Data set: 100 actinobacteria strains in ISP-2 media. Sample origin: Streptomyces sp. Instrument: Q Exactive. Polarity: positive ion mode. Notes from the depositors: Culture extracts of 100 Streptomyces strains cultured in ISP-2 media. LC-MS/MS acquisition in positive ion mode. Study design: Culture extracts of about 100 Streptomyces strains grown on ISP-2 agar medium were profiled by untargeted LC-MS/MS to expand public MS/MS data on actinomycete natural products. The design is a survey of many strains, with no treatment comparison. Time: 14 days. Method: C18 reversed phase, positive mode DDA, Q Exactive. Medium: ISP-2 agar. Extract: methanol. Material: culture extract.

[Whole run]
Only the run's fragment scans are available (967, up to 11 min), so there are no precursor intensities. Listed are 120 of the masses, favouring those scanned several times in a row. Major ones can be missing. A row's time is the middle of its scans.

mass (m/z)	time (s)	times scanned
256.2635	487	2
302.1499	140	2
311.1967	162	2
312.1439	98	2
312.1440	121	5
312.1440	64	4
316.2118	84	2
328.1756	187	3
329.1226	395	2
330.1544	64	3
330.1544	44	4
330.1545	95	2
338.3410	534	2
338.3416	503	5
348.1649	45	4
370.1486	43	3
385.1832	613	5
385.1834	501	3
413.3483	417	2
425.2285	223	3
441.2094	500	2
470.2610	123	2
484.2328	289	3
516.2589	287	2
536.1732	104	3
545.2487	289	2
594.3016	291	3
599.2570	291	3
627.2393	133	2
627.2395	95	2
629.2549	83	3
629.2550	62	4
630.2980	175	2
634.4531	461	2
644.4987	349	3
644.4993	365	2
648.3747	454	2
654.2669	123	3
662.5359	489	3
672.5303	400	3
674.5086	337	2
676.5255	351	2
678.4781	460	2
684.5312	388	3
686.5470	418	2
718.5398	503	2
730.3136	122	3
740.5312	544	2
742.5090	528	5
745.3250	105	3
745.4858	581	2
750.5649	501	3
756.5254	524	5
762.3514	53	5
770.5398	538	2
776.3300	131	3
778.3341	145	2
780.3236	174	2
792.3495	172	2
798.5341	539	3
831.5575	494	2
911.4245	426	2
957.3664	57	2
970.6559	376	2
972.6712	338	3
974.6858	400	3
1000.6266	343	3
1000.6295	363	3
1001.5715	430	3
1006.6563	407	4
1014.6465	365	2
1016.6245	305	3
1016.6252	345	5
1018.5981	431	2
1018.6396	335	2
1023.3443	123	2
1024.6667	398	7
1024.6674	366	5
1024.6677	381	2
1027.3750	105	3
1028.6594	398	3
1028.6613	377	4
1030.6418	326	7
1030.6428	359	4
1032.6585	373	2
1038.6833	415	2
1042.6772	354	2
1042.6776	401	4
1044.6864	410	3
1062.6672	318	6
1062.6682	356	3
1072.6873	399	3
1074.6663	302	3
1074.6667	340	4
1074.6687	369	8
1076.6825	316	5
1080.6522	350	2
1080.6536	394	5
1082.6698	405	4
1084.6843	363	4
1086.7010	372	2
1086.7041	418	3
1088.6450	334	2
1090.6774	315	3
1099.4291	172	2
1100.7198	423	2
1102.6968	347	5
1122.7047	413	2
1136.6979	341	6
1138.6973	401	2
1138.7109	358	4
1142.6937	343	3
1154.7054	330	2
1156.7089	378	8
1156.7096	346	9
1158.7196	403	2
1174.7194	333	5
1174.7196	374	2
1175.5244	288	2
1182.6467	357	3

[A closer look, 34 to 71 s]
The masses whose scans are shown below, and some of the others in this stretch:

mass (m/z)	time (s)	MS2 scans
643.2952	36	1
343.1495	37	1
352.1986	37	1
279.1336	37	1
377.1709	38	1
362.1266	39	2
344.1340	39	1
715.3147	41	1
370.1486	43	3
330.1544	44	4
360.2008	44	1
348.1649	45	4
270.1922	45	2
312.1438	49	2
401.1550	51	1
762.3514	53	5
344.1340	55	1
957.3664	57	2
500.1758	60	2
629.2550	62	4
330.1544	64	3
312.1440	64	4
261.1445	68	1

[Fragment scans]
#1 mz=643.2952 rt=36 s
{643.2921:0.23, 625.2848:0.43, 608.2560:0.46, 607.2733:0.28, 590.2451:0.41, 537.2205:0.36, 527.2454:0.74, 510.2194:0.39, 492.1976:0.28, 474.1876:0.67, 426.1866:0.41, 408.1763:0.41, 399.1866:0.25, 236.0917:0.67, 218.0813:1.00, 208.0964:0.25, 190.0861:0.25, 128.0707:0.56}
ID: Losses from the precursor: H2O to 625.2848, H2O + NH3 to 608.2560, 2 H2O to 607.2733. By mass alone: 128.0707 C6H10NO2+.

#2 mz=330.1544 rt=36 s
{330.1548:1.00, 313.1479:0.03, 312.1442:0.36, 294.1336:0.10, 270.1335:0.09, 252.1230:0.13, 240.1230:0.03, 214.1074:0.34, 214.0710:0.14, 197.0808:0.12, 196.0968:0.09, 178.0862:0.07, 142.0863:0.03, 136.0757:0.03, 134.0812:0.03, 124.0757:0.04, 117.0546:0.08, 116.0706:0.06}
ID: The ion is C15H24NO7+. (p = 0.99).
Peaks: 330.1548 = precursor; 312.1442 = C15H22NO6+; 294.1336 = C15H20NO5+; 270.1335 = C13H20NO5+; 252.1230 = C13H18NO4+; 240.1230 = C12H18NO4+; 214.1074 = C10H16NO4+; 214.0710 = C9H12NO5+; 197.0808 = C10H13O4+; 196.0968 = C10H14NO3+; 178.0862 = C10H12NO2+; 142.0863 = C7H12NO2+; 136.0757 = C8H10NO+; 134.0812 = C5H12NO3+; 124.0757 = C7H10NO+; 117.0546 = C5H9O3+; 116.0706 = C5H10NO2+

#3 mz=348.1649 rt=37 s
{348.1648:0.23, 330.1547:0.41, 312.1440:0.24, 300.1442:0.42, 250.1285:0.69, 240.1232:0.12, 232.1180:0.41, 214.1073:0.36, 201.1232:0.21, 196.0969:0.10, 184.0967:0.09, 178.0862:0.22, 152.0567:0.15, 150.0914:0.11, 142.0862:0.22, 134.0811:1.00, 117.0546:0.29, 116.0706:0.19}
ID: Best ion formula, uncertain: C15H26NO8+. (p = 0.82).
Peaks: 348.1648 = precursor; 330.1547 = C15H24NO7+; 312.1440 = C15H22NO6+; 300.1442 = C14H22NO6+; 250.1285 = C10H20NO6+; 240.1232 = C12H18NO4+; 232.1180 = C10H18NO5+; 214.1073 = C10H16NO4+; 196.0969 = C10H14NO3+; 184.0967 = C9H14NO3+; 178.0862 = C10H12NO2+; 150.0914 = C9H12NO+; 142.0862 = C7H12NO2+; 134.0811 = C5H12NO3+; 117.0546 = C5H9O3+; 116.0706 = C5H10NO2+

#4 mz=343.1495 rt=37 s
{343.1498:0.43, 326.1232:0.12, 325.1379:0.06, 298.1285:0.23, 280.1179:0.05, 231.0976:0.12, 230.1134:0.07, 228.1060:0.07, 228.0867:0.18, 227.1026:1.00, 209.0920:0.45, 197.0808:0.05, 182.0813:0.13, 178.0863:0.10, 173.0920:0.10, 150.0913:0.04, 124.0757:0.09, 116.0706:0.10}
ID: Best ion formula, uncertain: C15H23N2O7+. (p = 0.84).
Peaks: 343.1498 = precursor; 326.1232 = C15H20NO7+; 325.1379 = C15H21N2O6+; 298.1285 = C14H20NO6+; 280.1179 = C14H18NO5+; 231.0976 = C9H15N2O5+; 228.0867 = C10H14NO5+; 227.1026 = C10H15N2O4+; 209.0920 = C10H13N2O3+; 197.0808 = C10H13O4+; 182.0813 = C9H12NO3+; 178.0863 = C10H12NO2+; 173.0920 = C7H13N2O3+; 150.0913 = C9H12NO+; 124.0757 = C7H10NO+; 116.0706 = C5H10NO2+

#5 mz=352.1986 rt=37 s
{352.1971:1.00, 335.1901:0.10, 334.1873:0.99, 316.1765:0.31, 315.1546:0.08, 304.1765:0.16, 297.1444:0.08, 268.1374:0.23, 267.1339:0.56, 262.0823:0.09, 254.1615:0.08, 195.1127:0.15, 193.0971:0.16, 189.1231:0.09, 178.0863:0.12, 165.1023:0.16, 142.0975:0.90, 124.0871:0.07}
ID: Losses from the precursor: H2O to 334.1873, 2 H2O to 316.1765. Tentative formulas, best first: C16H26N5O4+ 0.59. If right, neutral C16H25N5O4, [M+H]+. Under C16H26N5O4+: peaks explained: 334.1873 C16H24N5O3+, 316.1765 C16H22N5O2+, 304.1765 C15H22N5O2+, 267.1339 C13H19N2O4+, 254.1615 C11H20N5O2+, 195.1127 C10H15N2O2+, 193.0971 C10H13N2O2+, 189.1231 C8H17N2O3+, 178.0863 C10H12NO2+, 165.1023 C9H13N2O+, 142.0975 C6H12N3O+, 124.0871 C6H10N3+.

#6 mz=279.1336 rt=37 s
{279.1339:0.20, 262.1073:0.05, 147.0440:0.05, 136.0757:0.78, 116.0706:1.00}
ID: Neutral formula C14H18N2O4 ([M+H]+); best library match tyrosyl-proline, SMILES NC(Cc1ccc(O)cc1)C(=O)N1CCCC1C(=O)O. Stereochemistry is not determined.
Peaks: 279.1339 = precursor; 262.1073 = C14H16NO4+; 147.0440 = C9H7O2+; 136.0757 = C8H10NO+ tyrosine immonium; 116.0706 = C5H10NO2+

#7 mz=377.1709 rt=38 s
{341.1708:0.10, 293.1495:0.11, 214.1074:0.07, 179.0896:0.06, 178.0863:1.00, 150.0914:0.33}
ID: Best ion formula, uncertain: C19H25N2O6+. (p = 0.60).
Peaks: 293.1495 = C15H21N2O4+; 214.1074 = C10H16NO4+; 178.0863 = C10H12NO2+; 150.0914 = C9H12NO+

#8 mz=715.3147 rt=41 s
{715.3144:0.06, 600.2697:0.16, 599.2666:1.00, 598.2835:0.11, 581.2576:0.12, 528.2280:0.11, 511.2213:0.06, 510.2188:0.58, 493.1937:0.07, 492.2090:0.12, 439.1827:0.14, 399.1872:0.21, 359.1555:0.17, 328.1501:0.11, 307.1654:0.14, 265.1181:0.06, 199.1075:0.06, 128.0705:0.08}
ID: Tentative formulas, best first: C29H51N2O18+ 0.15.

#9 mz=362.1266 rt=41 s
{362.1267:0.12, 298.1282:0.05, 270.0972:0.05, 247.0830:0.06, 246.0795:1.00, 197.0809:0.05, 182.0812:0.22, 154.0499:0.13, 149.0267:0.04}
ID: Tentative formulas, best first: C15H24NO7S+ 0.43.

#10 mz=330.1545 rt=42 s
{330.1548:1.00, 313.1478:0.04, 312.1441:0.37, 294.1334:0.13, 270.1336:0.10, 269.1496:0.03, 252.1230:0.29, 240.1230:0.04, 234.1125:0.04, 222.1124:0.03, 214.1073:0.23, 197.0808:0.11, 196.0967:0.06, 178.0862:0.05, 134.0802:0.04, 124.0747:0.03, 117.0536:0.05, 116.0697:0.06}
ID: The ion is C15H24NO7+. (p = 0.99).
Peaks: 330.1548 = precursor; 312.1441 = C15H22NO6+; 294.1334 = C15H20NO5+; 270.1336 = C13H20NO5+; 252.1230 = C13H18NO4+; 240.1230 = C12H18NO4+; 234.1125 = C13H16NO3+; 222.1124 = C12H16NO3+; 214.1073 = C10H16NO4+; 197.0808 = C10H13O4+; 196.0967 = C10H14NO3+; 178.0862 = C10H12NO2+; 134.0802 = C5H12NO3+; 124.0747 = C7H10NO+; 117.0536 = C5H9O3+; 116.0697 = C5H10NO2+

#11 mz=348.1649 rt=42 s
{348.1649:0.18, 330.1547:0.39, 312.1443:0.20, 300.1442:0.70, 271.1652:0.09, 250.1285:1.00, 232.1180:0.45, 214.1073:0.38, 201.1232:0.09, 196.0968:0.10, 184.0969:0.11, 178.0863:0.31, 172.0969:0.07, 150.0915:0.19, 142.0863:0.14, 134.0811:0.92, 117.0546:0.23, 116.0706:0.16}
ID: Best ion formula, uncertain: C15H26NO8+. (p = 0.82).
Peaks: 348.1649 = precursor; 330.1547 = C15H24NO7+; 312.1443 = C15H22NO6+; 300.1442 = C14H22NO6+; 250.1285 = C10H20NO6+; 232.1180 = C10H18NO5+; 214.1073 = C10H16NO4+; 196.0968 = C10H14NO3+; 184.0969 = C9H14NO3+; 178.0863 = C10H12NO2+; 172.0969 = C8H14NO3+; 150.0915 = C9H12NO+; 142.0863 = C7H12NO2+; 134.0811 = C5H12NO3+; 117.0546 = C5H9O3+; 116.0706 = C5H10NO2+

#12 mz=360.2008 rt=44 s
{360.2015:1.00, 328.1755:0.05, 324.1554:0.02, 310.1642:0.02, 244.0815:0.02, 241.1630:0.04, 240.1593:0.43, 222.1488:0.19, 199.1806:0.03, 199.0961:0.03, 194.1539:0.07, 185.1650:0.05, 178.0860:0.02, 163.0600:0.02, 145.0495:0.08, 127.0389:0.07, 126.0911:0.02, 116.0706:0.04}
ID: Losses from the precursor: CH4O to 328.1755. Tentative formulas, best first: C17H30NO7+ 0.88. If right, neutral C17H29NO7, [M+H]+. Under C17H30NO7+: peaks explained: 328.1755 C16H26NO6+, 310.1642 C16H24NO5+, 244.0815 C10H14NO6+, 240.1593 C13H22NO3+, 222.1488 C13H20NO2+, 199.0961 C10H15O4+, 194.1539 C12H20NO+, 178.0860 C10H12NO2+, 163.0600 C6H11O5+, 145.0495 C6H9O4+, 127.0389 C6H7O3+, 126.0911 C7H12NO+, 116.0706 C5H10NO2+.

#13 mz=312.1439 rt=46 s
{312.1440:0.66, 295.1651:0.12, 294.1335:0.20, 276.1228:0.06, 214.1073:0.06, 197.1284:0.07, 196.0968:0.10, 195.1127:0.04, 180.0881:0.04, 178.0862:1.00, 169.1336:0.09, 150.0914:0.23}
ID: The ion is C15H22NO6+. (p = 0.94).
Peaks: 312.1440 = precursor; 294.1335 = C15H20NO5+; 276.1228 = C15H18NO4+; 214.1073 = C10H16NO4+; 196.0968 = C10H14NO3+; 178.0862 = C10H12NO2+; 150.0914 = C9H12NO+

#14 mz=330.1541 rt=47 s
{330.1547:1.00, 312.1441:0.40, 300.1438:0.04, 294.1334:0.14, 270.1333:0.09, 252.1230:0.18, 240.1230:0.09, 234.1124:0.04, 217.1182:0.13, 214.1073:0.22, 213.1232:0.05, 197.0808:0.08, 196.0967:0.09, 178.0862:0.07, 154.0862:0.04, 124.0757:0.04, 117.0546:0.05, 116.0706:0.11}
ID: The ion is C15H24NO7+. (p = 0.99).
Peaks: 330.1547 = precursor; 312.1441 = C15H22NO6+; 300.1438 = C14H22NO6+; 294.1334 = C15H20NO5+; 270.1333 = C13H20NO5+; 252.1230 = C13H18NO4+; 240.1230 = C12H18NO4+; 234.1124 = C13H16NO3+; 214.1073 = C10H16NO4+; 197.0808 = C10H13O4+; 196.0967 = C10H14NO3+; 178.0862 = C10H12NO2+; 154.0862 = C8H12NO2+; 124.0757 = C7H10NO+; 117.0546 = C5H9O3+; 116.0706 = C5H10NO2+

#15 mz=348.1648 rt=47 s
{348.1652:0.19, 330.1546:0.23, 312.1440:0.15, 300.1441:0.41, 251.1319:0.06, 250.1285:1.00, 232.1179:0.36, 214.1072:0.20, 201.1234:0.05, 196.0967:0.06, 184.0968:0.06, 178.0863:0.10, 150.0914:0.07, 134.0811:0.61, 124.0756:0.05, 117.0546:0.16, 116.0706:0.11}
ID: Best ion formula, uncertain: C15H26NO8+. (p = 0.82).
Peaks: 348.1652 = precursor; 330.1546 = C15H24NO7+; 312.1440 = C15H22NO6+; 300.1441 = C14H22NO6+; 250.1285 = C10H20NO6+; 232.1179 = C10H18NO5+; 214.1072 = C10H16NO4+; 196.0967 = C10H14NO3+; 184.0968 = C9H14NO3+; 178.0863 = C10H12NO2+; 150.0914 = C9H12NO+; 134.0811 = C5H12NO3+; 124.0756 = C7H10NO+; 117.0546 = C5H9O3+; 116.0706 = C5H10NO2+

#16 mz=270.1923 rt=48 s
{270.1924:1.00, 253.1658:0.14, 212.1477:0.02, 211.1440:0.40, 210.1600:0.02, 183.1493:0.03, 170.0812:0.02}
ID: Ion C12H24N5O2+, likely [M+H]+ of C12H23N5O2; structure open. (p = 0.98).
Peaks: 270.1924 = precursor; 253.1658 = C12H21N4O2+; 211.1440 = C11H19N2O2+; 210.1600 = C11H20N3O+; 183.1493 = C10H19N2O+
Chance of each structure for C12H23N5O2 [M+H]+: 0.42 cyclo(L-Leu-Arg), CC(C)CC1NC(=O)C(CCCNC(=N)N)NC1=O; 0.04 CCC(C)C1NC(=O)C(CCCNC(=N)N)NC1=O (in silico); 0.54 something else

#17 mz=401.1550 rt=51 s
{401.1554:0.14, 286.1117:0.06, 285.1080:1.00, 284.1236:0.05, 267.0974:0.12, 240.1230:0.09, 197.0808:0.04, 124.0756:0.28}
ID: Tentative formulas, best first: C17H25N2O9+ 0.78. If right, neutral C17H24N2O9, [M+H]+. Under C17H25N2O9+: peaks explained: 285.1080 C12H17N2O6+, 267.0974 C12H15N2O5+, 240.1230 C12H18NO4+, 197.0808 C10H13O4+, 124.0756 C7H10NO+.

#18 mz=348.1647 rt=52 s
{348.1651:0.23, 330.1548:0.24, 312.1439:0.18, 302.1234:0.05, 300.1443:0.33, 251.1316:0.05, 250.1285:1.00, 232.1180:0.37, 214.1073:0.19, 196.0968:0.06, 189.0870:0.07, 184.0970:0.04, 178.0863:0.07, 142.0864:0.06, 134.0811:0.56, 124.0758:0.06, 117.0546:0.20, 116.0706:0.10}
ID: Best ion formula, uncertain: C15H26NO8+. (p = 0.82).
Peaks: 348.1651 = precursor; 330.1548 = C15H24NO7+; 312.1439 = C15H22NO6+; 302.1234 = C13H20NO7+; 300.1443 = C14H22NO6+; 250.1285 = C10H20NO6+; 232.1180 = C10H18NO5+; 214.1073 = C10H16NO4+; 196.0968 = C10H14NO3+; 184.0970 = C9H14NO3+; 178.0863 = C10H12NO2+; 142.0864 = C7H12NO2+; 134.0811 = C5H12NO3+; 124.0758 = C7H10NO+; 117.0546 = C5H9O3+; 116.0706 = C5H10NO2+

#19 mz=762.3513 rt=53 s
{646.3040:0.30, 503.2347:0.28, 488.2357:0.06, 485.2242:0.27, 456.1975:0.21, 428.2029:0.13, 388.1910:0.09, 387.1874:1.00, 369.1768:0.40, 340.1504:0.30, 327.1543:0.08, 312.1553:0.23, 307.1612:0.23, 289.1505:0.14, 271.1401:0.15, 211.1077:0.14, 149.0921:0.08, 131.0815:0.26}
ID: By mass alone: 149.0921 C5H13N2O3+, 131.0815 C5H11N2O2+.

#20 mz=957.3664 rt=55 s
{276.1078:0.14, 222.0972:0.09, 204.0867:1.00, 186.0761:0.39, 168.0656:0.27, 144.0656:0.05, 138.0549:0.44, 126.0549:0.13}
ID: The ion is C38H61N4O24+. (p = 0.90). Likely class: Organooxygen compounds.
Peaks: 276.1078 = C11H18NO7+; 222.0972 = C8H16NO6+; 204.0867 = C8H14NO5+; 186.0761 = C8H12NO4+; 168.0656 = C8H10NO3+; 144.0656 = C6H10NO3+; 138.0549 = C7H8NO2+; 126.0549 = C6H8NO2+
Chance of each structure: 0.27 CC(=O)NC1C(OC2C(CO)OC(OC3C(CO)OC(OC4C5COC(O5)C(NC(C)=O)C4OC(C)C(=O)O)C(NC(C)=O)C3O)C(NC(C)=O)C2OC(C)C(=O)O)OC(CO)C(O)C1O as [M+H]+; 0.11 opyranose, CC(=O)NC1C(OC2C(CO)OC(OC3C(CO)OC(OC4C(CO)OC(O)C(NC(C)=O)C4OC(C)C(=O)O)C(NC(C)=O)C3O)C(NC(C)=O)C2OC(C)C(=O)O)OC(CO)C(O)C1O as [M+H-H2O]+; 0.08 CC(=O)NC1C(O)OC(CO)C(OC2OC(CO)C(OC3OC(CO)C(OC4OC(CO)C(O)C(OC(C)C(=O)O)C4NC(C)=O)C(O)C3NC(C)=O)C(OC(C)C(=O)O)C2NC(C)=O)C1O as [M+H-H2O]+; 0.54 something else

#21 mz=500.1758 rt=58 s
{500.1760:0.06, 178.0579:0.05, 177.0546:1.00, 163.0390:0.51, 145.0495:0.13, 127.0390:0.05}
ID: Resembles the [M+H]+ spectrum of Hygromycin A (CC(=O)C1OC(Oc2ccc(C=C(C)C(=O)NC3C(O)C(O)C4OCOC4C3O)cc2O)C(O)C1O, m/z 512.1763); the precursor differs by -C. Formula C22H29NO12, [M+H]+. The formula is firmer than the structure.
Peaks: 500.1760 = precursor; 177.0546 = C10H9O3+; 145.0495 = C6H9O4+; 127.0390 = C6H7O3+

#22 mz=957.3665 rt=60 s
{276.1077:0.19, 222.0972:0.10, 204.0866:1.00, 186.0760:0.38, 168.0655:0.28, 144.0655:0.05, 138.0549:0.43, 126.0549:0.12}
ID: The ion is C38H61N4O24+. (p = 0.90). Likely class: Organooxygen compounds.
Peaks: 276.1077 = C11H18NO7+; 222.0972 = C8H16NO6+; 204.0866 = C8H14NO5+; 186.0760 = C8H12NO4+; 168.0655 = C8H10NO3+; 144.0655 = C6H10NO3+; 138.0549 = C7H8NO2+; 126.0549 = C6H8NO2+
Chance of each structure: 0.27 CC(=O)NC1C(OC2C(CO)OC(OC3C(CO)OC(OC4C5COC(O5)C(NC(C)=O)C4OC(C)C(=O)O)C(NC(C)=O)C3O)C(NC(C)=O)C2OC(C)C(=O)O)OC(CO)C(O)C1O as [M+H]+; 0.11 opyranose, CC(=O)NC1C(OC2C(CO)OC(OC3C(CO)OC(OC4C(CO)OC(O)C(NC(C)=O)C4OC(C)C(=O)O)C(NC(C)=O)C3O)C(NC(C)=O)C2OC(C)C(=O)O)OC(CO)C(O)C1O as [M+H-H2O]+; 0.08 CC(=O)NC1C(O)OC(CO)C(OC2OC(CO)C(OC3OC(CO)C(OC4OC(CO)C(O)C(OC(C)C(=O)O)C4NC(C)=O)C(O)C3NC(C)=O)C(OC(C)C(=O)O)C2NC(C)=O)C1O as [M+H-H2O]+; 0.54 something else

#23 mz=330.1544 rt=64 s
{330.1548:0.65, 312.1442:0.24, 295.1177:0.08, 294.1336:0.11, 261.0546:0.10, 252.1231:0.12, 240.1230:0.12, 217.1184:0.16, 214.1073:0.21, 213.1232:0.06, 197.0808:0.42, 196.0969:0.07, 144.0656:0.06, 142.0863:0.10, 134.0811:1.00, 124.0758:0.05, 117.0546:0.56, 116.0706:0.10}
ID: The ion is C15H24NO7+. (p = 0.99).
Peaks: 330.1548 = precursor; 312.1442 = C15H22NO6+; 295.1177 = C15H19O6+; 294.1336 = C15H20NO5+; 252.1231 = C13H18NO4+; 240.1230 = C12H18NO4+; 214.1073 = C10H16NO4+; 197.0808 = C10H13O4+; 196.0969 = C10H14NO3+; 144.0656 = C6H10NO3+; 142.0863 = C7H12NO2+; 134.0811 = C5H12NO3+; 124.0758 = C7H10NO+; 117.0546 = C5H9O3+; 116.0706 = C5H10NO2+

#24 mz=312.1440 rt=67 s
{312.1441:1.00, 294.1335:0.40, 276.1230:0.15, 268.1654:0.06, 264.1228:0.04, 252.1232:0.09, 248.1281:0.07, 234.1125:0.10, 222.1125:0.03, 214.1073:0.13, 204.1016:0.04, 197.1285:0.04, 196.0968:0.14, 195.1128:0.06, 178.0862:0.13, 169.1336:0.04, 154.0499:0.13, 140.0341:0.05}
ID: The ion is C15H22NO6+. (p = 1.00).
Peaks: 312.1441 = precursor; 294.1335 = C15H20NO5+; 276.1230 = C15H18NO4+; 264.1228 = C14H18NO4+; 252.1232 = C13H18NO4+; 248.1281 = C14H18NO3+; 234.1125 = C13H16NO3+; 222.1125 = C12H16NO3+; 214.1073 = C10H16NO4+; 204.1016 = C12H14NO2+; 196.0968 = C10H14NO3+; 178.0862 = C10H12NO2+; 154.0499 = C7H8NO3+; 140.0341 = C6H6NO3+

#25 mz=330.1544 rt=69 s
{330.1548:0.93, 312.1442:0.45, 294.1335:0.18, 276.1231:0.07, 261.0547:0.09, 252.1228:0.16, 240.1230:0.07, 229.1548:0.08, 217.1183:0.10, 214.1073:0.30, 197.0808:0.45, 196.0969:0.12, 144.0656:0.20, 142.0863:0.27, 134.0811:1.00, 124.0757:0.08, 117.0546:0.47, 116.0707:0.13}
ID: Ion C15H24NO7+, likely [M+H]+ of C15H23NO7; structure open. (p = 0.88).
Peaks: 330.1548 = precursor; 312.1442 = C15H22NO6+; 294.1335 = C15H20NO5+; 276.1231 = C15H18NO4+; 252.1228 = C13H18NO4+; 240.1230 = C12H18NO4+; 214.1073 = C10H16NO4+; 197.0808 = C10H13O4+; 196.0969 = C10H14NO3+; 144.0656 = C6H10NO3+; 142.0863 = C7H12NO2+; 134.0811 = C5H12NO3+; 124.0757 = C7H10NO+; 117.0546 = C5H9O3+; 116.0707 = C5H10NO2+

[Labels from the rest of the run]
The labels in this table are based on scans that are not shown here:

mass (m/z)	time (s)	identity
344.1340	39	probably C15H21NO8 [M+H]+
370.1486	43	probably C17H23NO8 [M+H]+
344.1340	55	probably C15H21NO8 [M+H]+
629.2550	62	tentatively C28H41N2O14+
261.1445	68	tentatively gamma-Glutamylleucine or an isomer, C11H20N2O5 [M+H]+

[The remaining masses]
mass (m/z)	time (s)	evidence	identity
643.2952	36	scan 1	not assigned
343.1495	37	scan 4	tentatively C15H23N2O7+
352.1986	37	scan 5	not assigned
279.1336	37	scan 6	putatively tyrosyl-proline, C14H18N2O4 [M+H]+
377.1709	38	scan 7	tentatively C19H25N2O6+
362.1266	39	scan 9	not assigned
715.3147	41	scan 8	not assigned
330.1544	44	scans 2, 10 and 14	C15H24NO7+
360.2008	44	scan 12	not assigned
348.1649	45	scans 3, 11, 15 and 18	tentatively C15H26NO8+
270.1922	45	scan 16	probably C12H23N5O2 [M+H]+
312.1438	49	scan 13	C15H22NO6+
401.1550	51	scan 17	not assigned
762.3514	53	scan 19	not assigned
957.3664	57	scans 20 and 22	C38H61N4O24+
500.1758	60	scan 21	probably C22H29NO12 [M+H]+
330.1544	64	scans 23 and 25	probably C15H23NO7 [M+H]+
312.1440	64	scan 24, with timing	probably [M+H-H2O]+ of the molecule that gives 330.1544 (C15H23NO7)

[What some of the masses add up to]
- At 64 s, 2 masses probably come from one molecule, C15H23NO7: 330.1544 [M+H]+ and 312.1440 [M+H-H2O]+.